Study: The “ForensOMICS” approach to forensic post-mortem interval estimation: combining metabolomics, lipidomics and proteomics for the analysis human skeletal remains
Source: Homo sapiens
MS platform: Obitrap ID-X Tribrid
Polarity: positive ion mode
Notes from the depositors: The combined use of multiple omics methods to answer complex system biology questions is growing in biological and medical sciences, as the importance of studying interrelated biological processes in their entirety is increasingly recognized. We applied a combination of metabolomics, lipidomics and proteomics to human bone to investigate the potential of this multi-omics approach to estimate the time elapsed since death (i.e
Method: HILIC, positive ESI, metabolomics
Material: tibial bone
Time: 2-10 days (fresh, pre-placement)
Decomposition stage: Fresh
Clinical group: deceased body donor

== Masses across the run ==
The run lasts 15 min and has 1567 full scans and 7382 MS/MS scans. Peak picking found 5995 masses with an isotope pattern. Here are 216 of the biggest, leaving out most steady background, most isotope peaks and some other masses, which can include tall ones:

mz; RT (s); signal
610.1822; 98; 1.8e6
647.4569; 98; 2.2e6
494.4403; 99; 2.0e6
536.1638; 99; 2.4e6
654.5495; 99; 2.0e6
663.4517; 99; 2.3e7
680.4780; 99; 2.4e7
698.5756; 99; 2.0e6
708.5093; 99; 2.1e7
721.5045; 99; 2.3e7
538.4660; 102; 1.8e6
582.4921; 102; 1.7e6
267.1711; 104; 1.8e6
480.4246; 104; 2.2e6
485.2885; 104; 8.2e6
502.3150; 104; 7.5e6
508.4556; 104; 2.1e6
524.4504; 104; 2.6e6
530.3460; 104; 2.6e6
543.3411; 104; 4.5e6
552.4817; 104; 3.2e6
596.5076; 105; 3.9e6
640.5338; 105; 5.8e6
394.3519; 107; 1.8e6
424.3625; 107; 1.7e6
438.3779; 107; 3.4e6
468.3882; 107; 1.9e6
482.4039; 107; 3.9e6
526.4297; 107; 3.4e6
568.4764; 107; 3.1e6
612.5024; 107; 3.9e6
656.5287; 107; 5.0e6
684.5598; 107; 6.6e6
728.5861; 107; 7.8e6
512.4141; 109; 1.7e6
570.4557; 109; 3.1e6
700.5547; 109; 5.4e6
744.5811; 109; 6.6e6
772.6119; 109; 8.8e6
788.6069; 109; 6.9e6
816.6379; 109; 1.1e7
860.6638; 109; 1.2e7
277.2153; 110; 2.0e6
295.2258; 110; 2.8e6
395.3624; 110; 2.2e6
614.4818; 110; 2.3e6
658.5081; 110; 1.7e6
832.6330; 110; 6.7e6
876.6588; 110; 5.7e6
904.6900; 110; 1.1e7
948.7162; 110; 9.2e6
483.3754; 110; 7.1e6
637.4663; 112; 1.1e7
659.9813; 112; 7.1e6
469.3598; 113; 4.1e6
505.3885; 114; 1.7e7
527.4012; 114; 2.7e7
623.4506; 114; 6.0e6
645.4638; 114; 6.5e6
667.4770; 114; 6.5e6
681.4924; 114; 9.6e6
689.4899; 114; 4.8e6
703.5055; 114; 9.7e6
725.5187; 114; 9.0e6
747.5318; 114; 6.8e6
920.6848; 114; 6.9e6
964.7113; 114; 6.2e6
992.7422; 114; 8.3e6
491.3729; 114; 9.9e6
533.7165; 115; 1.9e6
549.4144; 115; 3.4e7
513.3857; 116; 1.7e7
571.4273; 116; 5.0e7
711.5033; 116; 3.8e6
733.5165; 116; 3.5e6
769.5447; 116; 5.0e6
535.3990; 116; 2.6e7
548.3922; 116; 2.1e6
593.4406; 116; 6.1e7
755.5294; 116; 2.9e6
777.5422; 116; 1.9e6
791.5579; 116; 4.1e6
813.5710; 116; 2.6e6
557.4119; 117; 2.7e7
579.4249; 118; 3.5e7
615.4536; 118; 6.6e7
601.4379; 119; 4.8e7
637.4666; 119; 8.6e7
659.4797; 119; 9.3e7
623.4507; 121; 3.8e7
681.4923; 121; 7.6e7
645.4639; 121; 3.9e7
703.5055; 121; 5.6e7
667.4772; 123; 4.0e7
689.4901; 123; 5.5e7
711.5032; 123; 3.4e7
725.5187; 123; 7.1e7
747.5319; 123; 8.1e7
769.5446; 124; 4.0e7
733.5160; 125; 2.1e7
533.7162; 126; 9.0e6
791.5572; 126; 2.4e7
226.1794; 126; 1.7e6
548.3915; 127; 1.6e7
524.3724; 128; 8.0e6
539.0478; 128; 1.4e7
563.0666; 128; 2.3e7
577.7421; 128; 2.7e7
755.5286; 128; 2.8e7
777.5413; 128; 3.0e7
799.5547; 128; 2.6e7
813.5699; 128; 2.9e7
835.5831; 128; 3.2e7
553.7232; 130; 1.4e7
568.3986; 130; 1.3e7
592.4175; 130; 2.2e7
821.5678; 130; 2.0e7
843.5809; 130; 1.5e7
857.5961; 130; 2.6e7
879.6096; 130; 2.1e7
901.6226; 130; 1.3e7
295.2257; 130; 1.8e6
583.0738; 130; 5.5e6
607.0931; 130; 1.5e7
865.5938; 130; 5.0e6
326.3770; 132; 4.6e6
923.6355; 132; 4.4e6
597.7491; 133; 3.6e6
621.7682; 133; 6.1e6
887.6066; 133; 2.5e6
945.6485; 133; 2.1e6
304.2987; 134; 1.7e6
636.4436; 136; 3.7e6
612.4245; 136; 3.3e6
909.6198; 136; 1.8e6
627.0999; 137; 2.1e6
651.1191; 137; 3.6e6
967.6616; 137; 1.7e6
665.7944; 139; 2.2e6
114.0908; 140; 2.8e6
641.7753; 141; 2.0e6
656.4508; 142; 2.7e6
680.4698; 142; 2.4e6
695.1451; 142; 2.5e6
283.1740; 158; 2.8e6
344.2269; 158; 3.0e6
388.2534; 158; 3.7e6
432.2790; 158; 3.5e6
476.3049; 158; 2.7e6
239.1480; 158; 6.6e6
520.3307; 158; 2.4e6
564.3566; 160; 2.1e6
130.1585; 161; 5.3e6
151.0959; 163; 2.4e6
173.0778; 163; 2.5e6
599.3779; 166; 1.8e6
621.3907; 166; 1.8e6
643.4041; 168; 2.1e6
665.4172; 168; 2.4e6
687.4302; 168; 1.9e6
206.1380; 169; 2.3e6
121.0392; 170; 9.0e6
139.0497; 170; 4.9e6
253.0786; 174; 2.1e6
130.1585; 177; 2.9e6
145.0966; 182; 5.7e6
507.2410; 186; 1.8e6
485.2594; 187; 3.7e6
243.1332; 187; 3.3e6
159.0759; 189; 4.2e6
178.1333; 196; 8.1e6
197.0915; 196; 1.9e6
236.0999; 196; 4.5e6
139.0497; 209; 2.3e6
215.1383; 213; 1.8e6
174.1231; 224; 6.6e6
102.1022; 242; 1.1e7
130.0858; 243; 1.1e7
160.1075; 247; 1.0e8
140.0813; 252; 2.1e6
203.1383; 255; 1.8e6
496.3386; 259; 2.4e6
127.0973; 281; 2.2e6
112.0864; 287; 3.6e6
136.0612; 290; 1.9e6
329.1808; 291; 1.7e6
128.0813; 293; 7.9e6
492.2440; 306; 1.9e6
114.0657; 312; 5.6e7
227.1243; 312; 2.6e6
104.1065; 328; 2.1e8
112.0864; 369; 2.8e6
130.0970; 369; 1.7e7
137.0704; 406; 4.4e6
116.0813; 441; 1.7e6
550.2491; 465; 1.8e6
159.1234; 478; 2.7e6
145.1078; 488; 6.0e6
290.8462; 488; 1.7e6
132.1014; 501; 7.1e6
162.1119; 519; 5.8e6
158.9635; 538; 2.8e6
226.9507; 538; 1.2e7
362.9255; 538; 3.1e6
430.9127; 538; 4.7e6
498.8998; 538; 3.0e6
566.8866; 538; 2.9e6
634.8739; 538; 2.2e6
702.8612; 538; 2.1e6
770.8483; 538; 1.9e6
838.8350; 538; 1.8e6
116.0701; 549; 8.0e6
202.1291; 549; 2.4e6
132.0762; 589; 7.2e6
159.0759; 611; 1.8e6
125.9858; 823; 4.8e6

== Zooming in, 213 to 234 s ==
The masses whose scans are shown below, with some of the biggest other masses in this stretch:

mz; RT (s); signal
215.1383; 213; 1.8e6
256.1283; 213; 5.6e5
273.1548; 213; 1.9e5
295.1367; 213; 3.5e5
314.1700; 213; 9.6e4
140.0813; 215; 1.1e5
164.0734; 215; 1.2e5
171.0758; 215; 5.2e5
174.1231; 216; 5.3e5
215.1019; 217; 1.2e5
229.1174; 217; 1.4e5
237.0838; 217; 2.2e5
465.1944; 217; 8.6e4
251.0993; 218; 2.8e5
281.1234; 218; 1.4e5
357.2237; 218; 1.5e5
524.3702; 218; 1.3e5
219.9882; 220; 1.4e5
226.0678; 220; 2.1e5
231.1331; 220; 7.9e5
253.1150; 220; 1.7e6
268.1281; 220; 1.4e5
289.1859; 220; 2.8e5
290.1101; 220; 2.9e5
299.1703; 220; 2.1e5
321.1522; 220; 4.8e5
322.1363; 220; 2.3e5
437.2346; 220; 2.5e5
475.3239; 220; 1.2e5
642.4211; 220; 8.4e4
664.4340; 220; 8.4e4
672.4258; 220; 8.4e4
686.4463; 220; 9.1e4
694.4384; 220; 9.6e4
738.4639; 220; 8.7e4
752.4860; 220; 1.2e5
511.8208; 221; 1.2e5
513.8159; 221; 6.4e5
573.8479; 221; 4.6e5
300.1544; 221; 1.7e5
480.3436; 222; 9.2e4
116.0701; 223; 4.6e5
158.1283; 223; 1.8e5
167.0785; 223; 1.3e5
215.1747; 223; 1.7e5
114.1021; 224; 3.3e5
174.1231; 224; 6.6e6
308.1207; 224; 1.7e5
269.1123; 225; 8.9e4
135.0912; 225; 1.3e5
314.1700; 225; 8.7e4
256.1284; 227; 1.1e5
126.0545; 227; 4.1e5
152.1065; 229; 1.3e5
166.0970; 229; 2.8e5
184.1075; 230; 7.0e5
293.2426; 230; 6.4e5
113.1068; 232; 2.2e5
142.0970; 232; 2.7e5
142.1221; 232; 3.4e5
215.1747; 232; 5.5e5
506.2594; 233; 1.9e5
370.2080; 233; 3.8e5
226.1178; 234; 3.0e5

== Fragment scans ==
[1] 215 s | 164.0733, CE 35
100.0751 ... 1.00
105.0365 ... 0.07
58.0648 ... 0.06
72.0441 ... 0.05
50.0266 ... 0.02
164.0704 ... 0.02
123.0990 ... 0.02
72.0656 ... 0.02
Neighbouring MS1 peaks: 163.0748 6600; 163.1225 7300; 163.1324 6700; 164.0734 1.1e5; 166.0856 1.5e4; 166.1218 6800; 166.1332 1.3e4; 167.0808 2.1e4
The ion is C6H14NO2S+.
Peak assignments:
- 58.0648 C3H8N+ (loss of C3H6O2S)
- 72.0441 C3H6NO+ (loss of C3H8OS)
- 100.0751 C5H10NO+ (loss of CH4OS)
- 105.0365 C4H9OS+ (loss of C2H5NO)

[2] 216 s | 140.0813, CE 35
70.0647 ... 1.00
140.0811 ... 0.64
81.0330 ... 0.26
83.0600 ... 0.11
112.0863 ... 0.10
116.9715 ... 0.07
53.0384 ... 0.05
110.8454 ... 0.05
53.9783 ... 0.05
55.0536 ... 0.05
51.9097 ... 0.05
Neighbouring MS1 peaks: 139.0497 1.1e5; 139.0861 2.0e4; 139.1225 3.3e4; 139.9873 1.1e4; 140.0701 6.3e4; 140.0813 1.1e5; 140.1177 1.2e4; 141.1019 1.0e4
The ion is C6H10N3O+. Possibly formed in the source.
Peak assignments:
- 53.0384 C4H5+ (loss of C2H5N3O)
- 55.0536 C4H7+ (loss of C2H3N3O)
- 70.0647 C4H8N+ (loss of C2H2N2O)
- 81.0330 C5H5O+ (loss of CH5N3)
- 83.0600 C4H7N2+ (loss of C2H3NO)
- 112.0863 C5H10N3+ (loss of CO)
- 140.0811 precursor

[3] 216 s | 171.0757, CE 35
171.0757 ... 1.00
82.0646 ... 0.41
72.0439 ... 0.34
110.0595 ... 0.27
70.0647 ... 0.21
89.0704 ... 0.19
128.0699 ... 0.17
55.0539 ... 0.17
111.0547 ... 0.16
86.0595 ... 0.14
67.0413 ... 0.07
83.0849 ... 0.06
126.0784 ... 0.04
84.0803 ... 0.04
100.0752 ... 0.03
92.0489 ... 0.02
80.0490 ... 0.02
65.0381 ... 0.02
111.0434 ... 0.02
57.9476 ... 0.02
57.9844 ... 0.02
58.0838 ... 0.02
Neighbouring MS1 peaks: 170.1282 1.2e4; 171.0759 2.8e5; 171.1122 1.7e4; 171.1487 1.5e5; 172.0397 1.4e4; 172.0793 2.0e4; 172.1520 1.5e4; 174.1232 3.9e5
C7H11N2O3+; most likely C7H10N2O3 as [M+H]+. No structure assigned.
Ranked candidates for C7H10N2O3 [M+H]+:
- CC1=C(C(=O)O)C(C)NC(=O)N1, p=0.49
- 5-cyclopropyl-2-oxoimidazolidine-4-carboxylic acid, O=C1NC(C(=O)O)C(C2CC2)N1, p=0.04
- not listed, p=0.47
Peak assignments:
- 55.0539 C4H7+ (loss of C3H4N2O3)
- 65.0381 C5H5+ (loss of C2H6N2O3)
- 70.0647 C4H8N+ (loss of C3H3NO3)
- 72.0439 C3H6NO+ (loss of C4H5NO2)
- 80.0490 C5H6N+ (loss of C2H5NO3)
- 82.0646 C5H8N+ (loss of C2H3NO3)
- 83.0849 C6H11+ (loss of CN2O3)
- 84.0803 C5H10N+ (loss of C2HNO3)
- 86.0595 C4H8NO+ (loss of C3H3NO2)
- 89.0704 C3H9N2O+ (loss of C4H2O2)
- 92.0489 C6H6N+ (loss of CH5NO3)
- 100.0752 C5H10NO+ (loss of C2HNO2)
- 110.0595 C6H8NO+ (loss of CH3NO2)
- 111.0434 C6H7O2+ (loss of CH4N2O)
- 111.0547 C5H7N2O+ (loss of C2H4O2)
- 128.0699 C6H10NO2+ (loss of HNCO)
- 171.0757 precursor

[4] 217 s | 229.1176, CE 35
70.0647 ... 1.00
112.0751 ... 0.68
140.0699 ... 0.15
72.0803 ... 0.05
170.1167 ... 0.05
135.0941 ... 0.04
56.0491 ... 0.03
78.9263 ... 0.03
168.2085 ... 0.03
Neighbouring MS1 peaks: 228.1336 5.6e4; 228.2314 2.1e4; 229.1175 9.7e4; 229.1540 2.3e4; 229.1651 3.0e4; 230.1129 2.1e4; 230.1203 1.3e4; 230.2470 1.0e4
C10H17N2O4+; most likely C10H16N2O4 as [M+H]+. No structure assigned. Likely class: Carboxylic acids and derivatives.
Ranked candidates for C10H16N2O4 [M+H]+:
- CC(=O)N1CCCC1C(=O)NC(C)C(=O)O (in silico), p=0.11
- not listed, p=0.89
Peak assignments:
- 70.0647 C4H8N+ (loss of C6H9NO4)
- 72.0803 C4H10N+ (loss of C6H7NO4)
- 112.0751 C6H10NO+ (loss of C4H7NO3)
- 140.0699 C7H10NO2+ (loss of C3H7NO2)
- 170.1167 C9H16NO2+ (loss of CHNO2)

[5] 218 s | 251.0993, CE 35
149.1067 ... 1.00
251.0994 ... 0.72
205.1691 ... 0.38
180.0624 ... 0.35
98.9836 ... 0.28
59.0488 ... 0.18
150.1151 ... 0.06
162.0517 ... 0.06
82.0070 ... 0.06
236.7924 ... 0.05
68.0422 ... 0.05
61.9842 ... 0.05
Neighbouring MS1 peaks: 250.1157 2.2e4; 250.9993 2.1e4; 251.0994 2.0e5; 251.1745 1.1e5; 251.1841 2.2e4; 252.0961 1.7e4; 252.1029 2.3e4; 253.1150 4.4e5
C10H16N2NaO4+; most likely C10H16N2O4 as [M+Na]+. No structure assigned. Another ion of the same compound would help confirm this.
Peak assignments:
- 59.0488 C3H7O+ (loss of C7H9N2NaO3)
- 149.1067 C9H13N2+ (loss of CH3NaO4)
- 162.0517 C7H9NNaO2+ (loss of C3H7NO2)
- 180.0624 C7H11NNaO3+ (loss of C3H5NO)
- 251.0994 precursor

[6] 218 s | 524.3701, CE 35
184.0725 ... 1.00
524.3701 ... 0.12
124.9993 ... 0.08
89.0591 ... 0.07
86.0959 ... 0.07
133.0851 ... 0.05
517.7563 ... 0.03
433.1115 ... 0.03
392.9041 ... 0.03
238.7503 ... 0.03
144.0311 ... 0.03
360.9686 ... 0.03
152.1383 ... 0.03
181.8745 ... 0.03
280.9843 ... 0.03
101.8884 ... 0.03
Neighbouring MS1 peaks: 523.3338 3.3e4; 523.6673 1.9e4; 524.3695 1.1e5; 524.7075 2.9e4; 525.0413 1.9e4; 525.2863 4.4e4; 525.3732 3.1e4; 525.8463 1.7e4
The ion is C26H55NO7P+. Likely class: Glycerophospholipids.
Peak assignments:
- 86.0959 C5H12N+
- 124.9993 C2H6O4P+
- 184.0725 C5H15NO4P+
- 524.3701 precursor

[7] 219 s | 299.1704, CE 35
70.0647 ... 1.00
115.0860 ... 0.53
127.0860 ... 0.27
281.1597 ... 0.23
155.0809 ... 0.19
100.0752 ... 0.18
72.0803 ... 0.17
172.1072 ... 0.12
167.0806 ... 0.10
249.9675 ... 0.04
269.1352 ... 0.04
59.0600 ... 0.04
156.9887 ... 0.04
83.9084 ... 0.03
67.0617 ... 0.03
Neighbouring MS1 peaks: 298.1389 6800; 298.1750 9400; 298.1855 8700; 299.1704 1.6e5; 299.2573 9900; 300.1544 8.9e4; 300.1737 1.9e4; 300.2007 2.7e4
C13H23N4O4+; most likely C13H22N4O4 as [M+H]+. No structure assigned.
Ranked candidates for C13H22N4O4 [M+H]+:
- CC(C)C(NC=O)C(=O)NCC(=O)N1CCCC1C(N)=O (in silico), p=0.13
- not listed, p=0.87
Peak assignments:
- 70.0647 C4H8N+
- 72.0803 C4H10N+
- 100.0752 C5H10NO+ (loss of C8H13N3O3)
- 115.0860 C5H11N2O+ (loss of C8H12N2O3)
- 127.0860 C6H11N2O+ (loss of C7H12N2O3)
- 155.0809 C7H11N2O2+ (loss of C6H12N2O2)
- 167.0806 C8H11N2O2+ (loss of C5H12N2O2)
- 172.1072 C7H14N3O2+ (loss of C6H9NO2)
- 281.1597 C13H21N4O3+ (loss of H2O)

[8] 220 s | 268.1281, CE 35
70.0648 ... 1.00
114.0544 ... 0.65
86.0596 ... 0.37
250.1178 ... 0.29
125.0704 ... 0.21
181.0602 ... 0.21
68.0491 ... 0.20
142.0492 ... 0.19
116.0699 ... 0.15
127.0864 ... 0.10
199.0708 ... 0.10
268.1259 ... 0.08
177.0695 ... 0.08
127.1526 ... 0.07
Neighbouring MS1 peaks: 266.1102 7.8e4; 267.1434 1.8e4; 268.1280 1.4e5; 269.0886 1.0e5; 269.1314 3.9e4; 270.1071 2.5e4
C12H18N3O4+; most likely C12H17N3O4 as [M+H]+. No structure assigned.
Peak assignments:
- 68.0491 C4H6N+
- 70.0648 C4H8N+ (loss of C8H10N2O4)
- 86.0596 C4H8NO+ (loss of C8H10N2O3)
- 114.0544 C5H8NO2+ (loss of C7H10N2O2)
- 116.0699 C5H10NO2+ (loss of C7H8N2O2)
- 125.0704 C6H9N2O+ (loss of C6H9NO3)
- 127.0864 C6H11N2O+ (loss of C6H7NO3)
- 142.0492 C6H8NO3+ (loss of C6H10N2O)
- 181.0602 C8H9N2O3+ (loss of C4H9NO)
- 199.0708 C8H11N2O4+ (loss of C4H7N)
- 250.1178 C12H16N3O3+ (loss of H2O)
- 268.1259 precursor

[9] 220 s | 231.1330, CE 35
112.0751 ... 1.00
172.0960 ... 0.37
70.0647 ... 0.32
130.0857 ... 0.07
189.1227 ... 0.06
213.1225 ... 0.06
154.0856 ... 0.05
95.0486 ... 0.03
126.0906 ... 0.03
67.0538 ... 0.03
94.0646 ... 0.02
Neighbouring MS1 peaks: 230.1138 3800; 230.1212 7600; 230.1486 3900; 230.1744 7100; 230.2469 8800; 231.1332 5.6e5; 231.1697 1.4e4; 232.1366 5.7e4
C10H19N2O4+; most likely C10H18N2O4 as [M+H]+. No structure assigned. Likely class: Carboxylic acids and derivatives.
Peak assignments:
- 70.0647 C4H8N+ (loss of C6H11NO4)
- 112.0751 C6H10NO+ (loss of C4H9NO3)
- 130.0857 C6H12NO2+ (loss of C4H7NO2)
- 154.0856 C8H12NO2+ (loss of C2H7NO2)
- 172.0960 C8H14NO3+ (loss of C2H5NO)
- 189.1227 C8H17N2O3+ (loss of C2H2O)
- 213.1225 C10H17N2O3+ (loss of H2O)

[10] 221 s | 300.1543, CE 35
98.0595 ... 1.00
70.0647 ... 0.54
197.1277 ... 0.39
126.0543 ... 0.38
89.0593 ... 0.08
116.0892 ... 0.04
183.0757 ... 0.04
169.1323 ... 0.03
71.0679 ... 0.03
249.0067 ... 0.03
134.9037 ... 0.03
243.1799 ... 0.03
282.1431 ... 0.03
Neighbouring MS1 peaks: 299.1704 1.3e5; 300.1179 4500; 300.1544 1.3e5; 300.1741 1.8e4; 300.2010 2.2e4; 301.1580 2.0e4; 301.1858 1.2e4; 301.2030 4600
C13H22N3O5+; most likely C13H21N3O5 as [M+H]+. No structure assigned. Likely class: Carboxylic acids and derivatives.
Ranked candidates for C13H21N3O5 [M+H]+:
- CC(C)C(NC(=O)C1CCCN1C=O)C(=O)NCC(=O)O (in silico), p=0.14
- CC(C)C(NC(=O)CNC(=O)C1CCCN1C=O)C(=O)O (in silico), p=0.07
- not listed, p=0.79
Peak assignments:
- 70.0647 C4H8N+
- 89.0593 C4H9O2+
- 98.0595 C5H8NO+
- 126.0543 C6H8NO2+ (loss of C7H14N2O3)
- 197.1277 C10H17N2O2+ (loss of C3H5NO3)

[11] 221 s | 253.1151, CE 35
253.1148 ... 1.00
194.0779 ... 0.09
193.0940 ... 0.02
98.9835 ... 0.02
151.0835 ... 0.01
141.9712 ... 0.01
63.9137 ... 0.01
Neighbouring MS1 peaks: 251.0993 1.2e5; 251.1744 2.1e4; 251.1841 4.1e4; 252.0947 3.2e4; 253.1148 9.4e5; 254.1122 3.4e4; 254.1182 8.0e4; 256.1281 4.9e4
Elutes with scan 9, and together they fit one molecule, C10H18N2O4, as [M+H]+ there and [M+Na]+ here. That would make the ion C10H18N2NaO4+.
Ranked candidates for C10H18N2O4 [M+Na]+:
- N,N'-Diacetyl-lysine, CC(=O)NCCCCC(NC(C)=O)C(=O)O, p=0.13
- not listed, p=0.87
Peak assignments:
- 151.0835 C6H12N2NaO+ (loss of C4H6O3)
- 193.0940 C8H14N2NaO2+ (loss of C2H4O2)
- 194.0779 C8H13NNaO3+ (loss of C2H5NO)
- 253.1148 precursor

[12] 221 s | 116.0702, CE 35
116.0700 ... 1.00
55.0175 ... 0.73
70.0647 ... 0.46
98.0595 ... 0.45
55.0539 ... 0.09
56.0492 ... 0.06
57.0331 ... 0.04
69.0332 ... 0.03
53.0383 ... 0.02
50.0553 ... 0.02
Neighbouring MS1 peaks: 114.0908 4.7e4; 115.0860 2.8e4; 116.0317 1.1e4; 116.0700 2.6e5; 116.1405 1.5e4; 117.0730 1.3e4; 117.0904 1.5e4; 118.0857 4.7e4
The ion is C5H10NO2+.
Peak assignments:
- 55.0175 C3H3O+ (loss of C2H7NO)
- 55.0539 C4H7+ (loss of CH3NO2)
- 56.0492 C3H6N+ (loss of C2H4O2)
- 57.0331 C3H5O+ (loss of C2H5NO)
- 70.0647 C4H8N+ (loss of CH2O2)
- 98.0595 C5H8NO+ (loss of H2O)
- 116.0700 precursor

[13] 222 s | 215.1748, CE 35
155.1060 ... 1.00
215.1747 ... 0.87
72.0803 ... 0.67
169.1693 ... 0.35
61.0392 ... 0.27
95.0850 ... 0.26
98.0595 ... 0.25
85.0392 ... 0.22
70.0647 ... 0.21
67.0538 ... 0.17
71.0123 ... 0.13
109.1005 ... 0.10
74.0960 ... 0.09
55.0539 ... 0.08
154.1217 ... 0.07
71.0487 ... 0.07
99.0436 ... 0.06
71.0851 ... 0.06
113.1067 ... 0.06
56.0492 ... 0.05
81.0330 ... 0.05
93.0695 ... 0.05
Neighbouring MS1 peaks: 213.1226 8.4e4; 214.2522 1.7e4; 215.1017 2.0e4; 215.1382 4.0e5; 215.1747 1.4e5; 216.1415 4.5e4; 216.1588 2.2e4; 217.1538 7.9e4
C11H23N2O2+; most likely C11H22N2O2 as [M+H]+. No structure assigned.
Peak assignments:
- 55.0539 C4H7+ (loss of C7H16N2O2)
- 56.0492 C3H6N+ (loss of C8H17NO2)
- 67.0538 C5H7+ (loss of C6H16N2O2)
- 70.0647 C4H8N+ (loss of C7H15NO2)
- 71.0123 C3H3O2+ (loss of C8H20N2)
- 71.0487 C4H7O+ (loss of C7H16N2O)
- 71.0851 C5H11+ (loss of C6H12N2O2)
- 72.0803 C4H10N+ (loss of C7H13NO2)
- 74.0960 C4H12N+ (loss of C7H11NO2)
- 81.0330 C5H5O+
- 85.0392 C3H5N2O+ (loss of C8H18O)
- 93.0695 C7H9+
- 95.0850 C7H11+ (loss of C4H12N2O2)
- 98.0595 C5H8NO+ (loss of C6H15NO)
- 99.0436 C5H7O2+ (loss of C6H16N2)
- 109.1005 C8H13+ (loss of C3H10N2O2)
- 113.1067 C6H13N2+ (loss of C5H10O2)
- 154.1217 C9H16NO+ (loss of C2H7NO)
- 155.1060 C9H15O2+ (loss of C2H8N2)
- 169.1693 C10H21N2+ (loss of CH2O2)
- 215.1747 precursor

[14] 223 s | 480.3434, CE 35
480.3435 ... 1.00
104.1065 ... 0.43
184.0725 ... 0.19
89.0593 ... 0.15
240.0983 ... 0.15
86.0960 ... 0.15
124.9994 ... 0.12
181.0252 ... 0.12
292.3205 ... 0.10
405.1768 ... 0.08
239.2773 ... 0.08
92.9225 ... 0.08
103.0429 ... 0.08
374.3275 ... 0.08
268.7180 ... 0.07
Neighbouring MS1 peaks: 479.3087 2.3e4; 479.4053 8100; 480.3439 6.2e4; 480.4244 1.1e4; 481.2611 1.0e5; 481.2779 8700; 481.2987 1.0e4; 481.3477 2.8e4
C24H51NO6P+; most likely C24H50NO6P as [M+H]+. No structure assigned. Likely class: Glycerophospholipids.
Peak assignments:
- 86.0960 C5H12N+
- 104.1065 C5H14NO+
- 124.9994 C2H6O4P+
- 181.0252 C5H10O5P+
- 184.0725 C5H15NO4P+
- 240.0983 C8H19NO5P+
- 480.3435 precursor

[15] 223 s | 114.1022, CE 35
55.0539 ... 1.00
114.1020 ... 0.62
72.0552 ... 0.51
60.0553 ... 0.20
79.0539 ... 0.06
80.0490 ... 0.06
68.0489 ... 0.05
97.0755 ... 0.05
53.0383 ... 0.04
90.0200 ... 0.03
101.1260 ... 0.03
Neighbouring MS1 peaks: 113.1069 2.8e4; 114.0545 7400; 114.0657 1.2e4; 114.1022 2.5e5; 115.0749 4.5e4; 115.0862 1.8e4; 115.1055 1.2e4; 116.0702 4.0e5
C5H12N3+; most likely C5H11N3 as [M+H]+. No structure assigned. Likely class: Organonitrogen compounds.
Ranked candidates for C5H11N3 [M+H]+:
- 2-but-3-enylguanidine, C=CCCN=C(N)N, p=0.34
- 2-(cyclopropylmethyl)guanidine, NC(N)=NCC1CC1, p=0.05
- not listed, p=0.61
Peak assignments:
- 55.0539 C4H7+ (loss of CH5N3)
- 68.0489 C4H6N+ (loss of CH6N2)
- 97.0755 C5H9N2+ (loss of NH3)
- 114.1020 precursor

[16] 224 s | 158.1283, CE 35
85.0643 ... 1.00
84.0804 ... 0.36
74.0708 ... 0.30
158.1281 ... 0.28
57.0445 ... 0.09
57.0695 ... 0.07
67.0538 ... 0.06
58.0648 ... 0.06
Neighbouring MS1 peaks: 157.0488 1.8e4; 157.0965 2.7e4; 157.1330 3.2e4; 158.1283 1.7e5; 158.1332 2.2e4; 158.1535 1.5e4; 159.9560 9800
C7H16N3O+; most likely C7H15N3O as [M+H]+. No structure assigned.
Peak assignments:
- 57.0445 C2H5N2+ (loss of C5H11NO)
- 57.0695 C4H9+ (loss of C3H7N3O)
- 58.0648 C3H8N+ (loss of C4H8N2O)
- 67.0538 C5H7+ (loss of C2H9N3O)
- 84.0804 C5H10N+ (loss of C2H6N2O)
- 85.0643 C5H9O+ (loss of C2H7N3)
- 158.1281 precursor

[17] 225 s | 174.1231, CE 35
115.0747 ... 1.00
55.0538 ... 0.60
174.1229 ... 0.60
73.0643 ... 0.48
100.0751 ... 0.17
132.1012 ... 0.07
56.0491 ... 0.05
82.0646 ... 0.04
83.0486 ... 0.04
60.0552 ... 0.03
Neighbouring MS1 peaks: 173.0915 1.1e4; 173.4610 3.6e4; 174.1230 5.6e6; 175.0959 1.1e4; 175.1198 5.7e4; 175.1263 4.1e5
C7H16N3O2+; most likely C7H15N3O2 as [M+H]+. No structure assigned.
Peak assignments:
- 55.0538 C4H7+ (loss of C3H9N3O2)
- 56.0491 C3H6N+ (loss of C4H10N2O2)
- 73.0643 C4H9O+ (loss of C3H7N3O)
- 82.0646 C5H8N+ (loss of C2H8N2O2)
- 83.0486 C5H7O+ (loss of C2H9N3O)
- 100.0751 C5H10NO+ (loss of C2H6N2O)
- 115.0747 C6H11O2+ (loss of CH5N3)
- 132.1012 C6H14NO2+ (loss of CH2N2)
- 174.1229 precursor

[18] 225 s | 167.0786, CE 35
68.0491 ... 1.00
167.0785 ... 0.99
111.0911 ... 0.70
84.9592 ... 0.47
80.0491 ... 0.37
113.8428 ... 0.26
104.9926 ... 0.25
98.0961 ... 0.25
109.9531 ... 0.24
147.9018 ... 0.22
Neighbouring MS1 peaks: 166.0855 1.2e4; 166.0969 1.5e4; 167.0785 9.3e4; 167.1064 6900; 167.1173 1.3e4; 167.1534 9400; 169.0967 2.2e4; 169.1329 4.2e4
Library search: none. No formula scored well.

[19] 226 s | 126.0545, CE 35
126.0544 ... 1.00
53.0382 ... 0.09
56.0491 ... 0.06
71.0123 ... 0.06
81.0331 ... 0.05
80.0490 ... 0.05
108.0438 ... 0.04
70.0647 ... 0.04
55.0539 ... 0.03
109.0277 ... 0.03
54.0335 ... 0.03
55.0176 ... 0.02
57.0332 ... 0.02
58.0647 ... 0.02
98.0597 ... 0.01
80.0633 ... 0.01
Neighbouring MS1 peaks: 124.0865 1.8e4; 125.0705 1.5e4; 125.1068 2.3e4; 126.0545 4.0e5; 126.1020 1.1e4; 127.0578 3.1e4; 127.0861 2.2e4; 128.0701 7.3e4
The ion is C6H8NO2+.
Peak assignments:
- 53.0382 C4H5+ (loss of C2H3NO2)
- 54.0335 C3H4N+ (loss of C3H4O2)
- 55.0176 C3H3O+ (loss of C3H5NO)
- 55.0539 C4H7+ (loss of C2HNO2)
- 56.0491 C3H6N+ (loss of C3H2O2)
- 57.0332 C3H5O+ (loss of C3H3NO)
- 70.0647 C4H8N+ (loss of C2O2)
- 71.0123 C3H3O2+ (loss of C3H5N)
- 80.0490 C5H6N+ (loss of CH2O2)
- 81.0331 C5H5O+ (loss of CH3NO)
- 98.0597 C5H8NO+ (loss of CO)
- 108.0438 C6H6NO+ (loss of H2O)
- 109.0277 C6H5O2+ (loss of NH3)
- 126.0544 precursor

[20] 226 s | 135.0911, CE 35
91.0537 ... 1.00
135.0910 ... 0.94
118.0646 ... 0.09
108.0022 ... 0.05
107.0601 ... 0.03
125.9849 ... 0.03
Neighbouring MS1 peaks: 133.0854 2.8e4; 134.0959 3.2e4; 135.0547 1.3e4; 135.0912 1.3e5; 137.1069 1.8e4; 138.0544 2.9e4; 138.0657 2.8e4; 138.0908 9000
The ion is C8H11N2+.
Peak assignments:
- 91.0537 C7H7+ (loss of CH4N2)
- 118.0646 C8H8N+ (loss of NH3)
- 135.0910 precursor

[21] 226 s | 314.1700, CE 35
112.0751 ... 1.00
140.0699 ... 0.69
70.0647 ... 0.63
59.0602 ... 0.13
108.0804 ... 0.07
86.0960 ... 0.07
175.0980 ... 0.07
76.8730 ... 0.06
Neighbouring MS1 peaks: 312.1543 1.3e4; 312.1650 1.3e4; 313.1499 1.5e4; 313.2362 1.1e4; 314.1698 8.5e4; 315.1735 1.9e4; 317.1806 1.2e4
C14H24N3O5+; most likely C14H23N3O5 as [M+H]+. No structure assigned.
Peak assignments:
- 59.0602 C2H7N2+
- 70.0647 C4H8N+
- 86.0960 C5H12N+
- 108.0804 C7H10N+
- 112.0751 C6H10NO+
- 140.0699 C7H10NO2+ (loss of C7H14N2O3)

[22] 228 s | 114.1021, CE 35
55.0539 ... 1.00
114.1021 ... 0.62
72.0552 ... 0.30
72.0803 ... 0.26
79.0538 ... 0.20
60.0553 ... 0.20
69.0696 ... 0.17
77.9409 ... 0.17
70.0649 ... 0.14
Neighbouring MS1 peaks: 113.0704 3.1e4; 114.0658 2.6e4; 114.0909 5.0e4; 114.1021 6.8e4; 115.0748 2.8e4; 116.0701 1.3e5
C5H12N3+; most likely C5H11N3 as [M+H]+. No structure assigned. Likely class: Organonitrogen compounds.
Ranked candidates for C5H11N3 [M+H]+:
- 2-but-3-enylguanidine, C=CCCN=C(N)N, p=0.34
- 2-(cyclopropylmethyl)guanidine, NC(N)=NCC1CC1, p=0.05
- not listed, p=0.61
Peak assignments:
- 55.0539 C4H7+ (loss of CH5N3)
- 70.0649 C4H8N+ (loss of CH4N2)
- 72.0803 C4H10N+ (loss of CH2N2)
- 114.1021 precursor

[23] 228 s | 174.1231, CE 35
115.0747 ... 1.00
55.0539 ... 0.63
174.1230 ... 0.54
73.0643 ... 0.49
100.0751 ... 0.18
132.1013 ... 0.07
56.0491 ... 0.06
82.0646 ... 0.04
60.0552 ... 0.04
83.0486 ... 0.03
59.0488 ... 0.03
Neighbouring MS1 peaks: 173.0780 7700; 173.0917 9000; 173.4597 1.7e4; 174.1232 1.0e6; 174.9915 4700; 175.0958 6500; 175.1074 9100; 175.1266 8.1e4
C7H16N3O2+; most likely C7H15N3O2 as [M+H]+. No structure assigned.
Peak assignments:
- 55.0539 C4H7+ (loss of C3H9N3O2)
- 56.0491 C3H6N+ (loss of C4H10N2O2)
- 73.0643 C4H9O+ (loss of C3H7N3O)
- 82.0646 C5H8N+ (loss of C2H8N2O2)
- 100.0751 C5H10NO+ (loss of C2H6N2O)
- 115.0747 C6H11O2+ (loss of CH5N3)
- 132.1013 C6H14NO2+ (loss of CH2N2)
- 174.1230 precursor

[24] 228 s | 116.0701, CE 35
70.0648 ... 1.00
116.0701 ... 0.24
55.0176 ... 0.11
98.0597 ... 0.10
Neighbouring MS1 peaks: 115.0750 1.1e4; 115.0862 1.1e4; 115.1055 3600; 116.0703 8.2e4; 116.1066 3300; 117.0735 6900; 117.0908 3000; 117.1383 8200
The ion is C5H10NO2+. Possibly formed in the source.
Peak assignments:
- 55.0176 C3H3O+ (loss of C2H7NO)
- 70.0648 C4H8N+ (loss of CH2O2)
- 98.0597 C5H8NO+ (loss of H2O)
- 116.0701 precursor

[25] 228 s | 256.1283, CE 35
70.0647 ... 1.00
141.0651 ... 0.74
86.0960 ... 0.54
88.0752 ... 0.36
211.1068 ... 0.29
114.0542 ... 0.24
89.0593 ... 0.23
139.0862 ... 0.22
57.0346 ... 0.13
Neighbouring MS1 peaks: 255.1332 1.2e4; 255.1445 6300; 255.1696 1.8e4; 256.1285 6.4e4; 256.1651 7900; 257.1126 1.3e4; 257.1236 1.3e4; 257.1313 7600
C11H18N3O4+; most likely C11H17N3O4 as [M+H]+. No structure assigned.
Peak assignments:
- 70.0647 C4H8N+ (loss of C7H10N2O4)
- 86.0960 C5H12N+ (loss of C6H6N2O4)
- 88.0752 C4H10NO+ (loss of C7H8N2O3)
- 89.0593 C4H9O2+ (loss of C7H9N3O2)
- 114.0542 C5H8NO2+ (loss of C6H10N2O2)
- 139.0862 C7H11N2O+ (loss of C4H7NO3)
- 141.0651 C6H9N2O2+ (loss of C5H9NO2)
- 211.1068 C10H15N2O3+ (loss of CH3NO)

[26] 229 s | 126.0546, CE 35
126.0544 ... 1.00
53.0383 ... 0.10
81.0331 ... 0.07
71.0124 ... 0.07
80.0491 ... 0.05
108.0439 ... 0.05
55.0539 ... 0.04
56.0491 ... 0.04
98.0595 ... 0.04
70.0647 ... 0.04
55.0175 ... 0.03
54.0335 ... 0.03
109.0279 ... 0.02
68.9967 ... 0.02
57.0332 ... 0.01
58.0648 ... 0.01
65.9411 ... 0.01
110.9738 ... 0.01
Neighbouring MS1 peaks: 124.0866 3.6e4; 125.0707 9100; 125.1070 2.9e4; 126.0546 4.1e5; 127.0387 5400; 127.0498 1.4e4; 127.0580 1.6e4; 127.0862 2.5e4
The ion is C6H8NO2+.
Peak assignments:
- 53.0383 C4H5+ (loss of C2H3NO2)
- 54.0335 C3H4N+ (loss of C3H4O2)
- 55.0175 C3H3O+ (loss of C3H5NO)
- 55.0539 C4H7+ (loss of C2HNO2)
- 56.0491 C3H6N+ (loss of C3H2O2)
- 57.0332 C3H5O+ (loss of C3H3NO)
- 68.9967 C3HO2+ (loss of C3H7N)
- 70.0647 C4H8N+ (loss of C2O2)
- 71.0124 C3H3O2+ (loss of C3H5N)
- 80.0491 C5H6N+ (loss of CH2O2)
- 81.0331 C5H5O+ (loss of CH3NO)
- 98.0595 C5H8NO+ (loss of CO)
- 108.0439 C6H6NO+ (loss of H2O)
- 109.0279 C6H5O2+ (loss of NH3)
- 126.0544 precursor

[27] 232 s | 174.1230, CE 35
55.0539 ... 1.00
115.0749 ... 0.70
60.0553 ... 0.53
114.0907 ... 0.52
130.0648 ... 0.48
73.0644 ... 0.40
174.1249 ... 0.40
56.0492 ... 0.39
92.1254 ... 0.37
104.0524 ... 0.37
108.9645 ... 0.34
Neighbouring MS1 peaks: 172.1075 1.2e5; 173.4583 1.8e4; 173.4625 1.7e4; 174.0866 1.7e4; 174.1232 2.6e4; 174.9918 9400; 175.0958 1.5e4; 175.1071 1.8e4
The ion is C7H16N3O2+.
Ranked candidates for C7H15N3O2 [M+H]+:
- 6-carbamimidamidohexanoic acid, N=C(N)NCCCCCC(=O)O, p=0.27
- 6-(hydrazinylmethylideneamino)hexanoic acid, NNC=NCCCCCC(=O)O, p=0.08
- methyl 5-(diaminomethylideneamino)pentanoate, COC(=O)CCCCN=C(N)N (in silico), p=0.05
- not listed, p=0.60
Peak assignments:
- 55.0539 C4H7+ (loss of C3H9N3O2)
- 56.0492 C3H6N+ (loss of C4H10N2O2)
- 73.0644 C4H9O+ (loss of C3H7N3O)
- 114.0907 C6H12NO+ (loss of CH4N2O)
- 115.0749 C6H11O2+ (loss of CH5N3)

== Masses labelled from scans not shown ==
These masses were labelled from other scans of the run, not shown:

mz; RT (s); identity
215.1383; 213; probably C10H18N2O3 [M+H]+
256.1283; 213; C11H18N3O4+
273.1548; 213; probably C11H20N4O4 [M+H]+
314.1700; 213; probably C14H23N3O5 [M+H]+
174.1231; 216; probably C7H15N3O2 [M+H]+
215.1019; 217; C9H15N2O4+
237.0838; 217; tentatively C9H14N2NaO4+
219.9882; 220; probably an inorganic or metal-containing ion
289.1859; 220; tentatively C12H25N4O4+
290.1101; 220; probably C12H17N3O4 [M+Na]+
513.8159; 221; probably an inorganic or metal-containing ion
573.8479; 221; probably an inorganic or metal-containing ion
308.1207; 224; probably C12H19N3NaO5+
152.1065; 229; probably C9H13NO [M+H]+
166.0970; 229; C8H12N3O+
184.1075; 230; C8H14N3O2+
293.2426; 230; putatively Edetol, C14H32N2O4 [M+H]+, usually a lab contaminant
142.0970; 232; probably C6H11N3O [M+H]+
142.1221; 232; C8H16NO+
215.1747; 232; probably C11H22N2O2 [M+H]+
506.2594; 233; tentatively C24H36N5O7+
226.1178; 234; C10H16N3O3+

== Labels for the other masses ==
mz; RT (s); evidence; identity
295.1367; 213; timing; probably [M+Na]+ of the molecule that gives 273.1548 (C11H20N4O4)
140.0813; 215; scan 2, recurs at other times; C6H10N3O+ (perhaps background, or a peak's tail)
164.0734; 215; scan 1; C6H14NO2S+
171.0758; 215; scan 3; probably C7H10N2O3 [M+H]+
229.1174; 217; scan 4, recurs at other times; probably C10H16N2O4 [M+H]+ (perhaps background, or a peak's tail)
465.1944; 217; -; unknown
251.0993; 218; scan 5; probably C10H16N2O4 [M+Na]+
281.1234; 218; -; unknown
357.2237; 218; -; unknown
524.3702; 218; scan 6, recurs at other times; C26H55NO7P+ (perhaps background, or a peak's tail)
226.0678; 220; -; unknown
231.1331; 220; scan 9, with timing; probably [M+H]+ of the molecule that gives 253.1150 (C10H18N2O4)
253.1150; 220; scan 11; probably C10H18N2O4 [M+Na]+
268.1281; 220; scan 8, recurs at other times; probably C12H17N3O4 [M+H]+ (perhaps background, or a peak's tail)
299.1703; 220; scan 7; probably C13H22N4O4 [M+H]+
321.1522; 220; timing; probably [M+Na]+ of the molecule that gives 299.1703 (C13H22N4O4)
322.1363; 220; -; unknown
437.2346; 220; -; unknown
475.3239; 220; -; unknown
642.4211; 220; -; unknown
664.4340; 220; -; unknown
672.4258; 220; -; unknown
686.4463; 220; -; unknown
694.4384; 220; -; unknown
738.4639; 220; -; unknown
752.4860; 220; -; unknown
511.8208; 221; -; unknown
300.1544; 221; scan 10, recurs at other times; probably C13H21N3O5 [M+H]+ (perhaps background, or a peak's tail)
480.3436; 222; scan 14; probably C24H50NO6P [M+H]+
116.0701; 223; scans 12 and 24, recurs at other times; C5H10NO2+ (perhaps background, or a peak's tail)
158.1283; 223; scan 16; probably C7H15N3O [M+H]+
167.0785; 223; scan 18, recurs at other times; unknown (perhaps background, or a peak's tail)
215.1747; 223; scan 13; probably C11H22N2O2 [M+H]+
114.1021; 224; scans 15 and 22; probably C5H11N3 [M+H]+
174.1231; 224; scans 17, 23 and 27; probably C7H15N3O2 [M+H]+
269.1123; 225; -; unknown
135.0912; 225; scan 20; C8H11N2+
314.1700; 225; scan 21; probably C14H23N3O5 [M+H]+
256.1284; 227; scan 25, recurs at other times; probably C11H17N3O4 [M+H]+ (perhaps background, or a peak's tail)
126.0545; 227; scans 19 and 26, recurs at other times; C6H8NO2+ (perhaps background, or a peak's tail)
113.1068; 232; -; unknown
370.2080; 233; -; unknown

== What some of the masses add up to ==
- At 213 s, 2 masses probably come from one molecule, C11H20N4O4: 273.1548 [M+H]+ and 295.1367 [M+Na]+.
- At 220 s, 2 masses probably come from one molecule, C10H18N2O4: 253.1150 [M+Na]+ and 231.1331 [M+H]+.
- At 220 s, 2 masses probably come from one molecule, C13H22N4O4: 299.1703 [M+H]+ and 321.1522 [M+Na]+.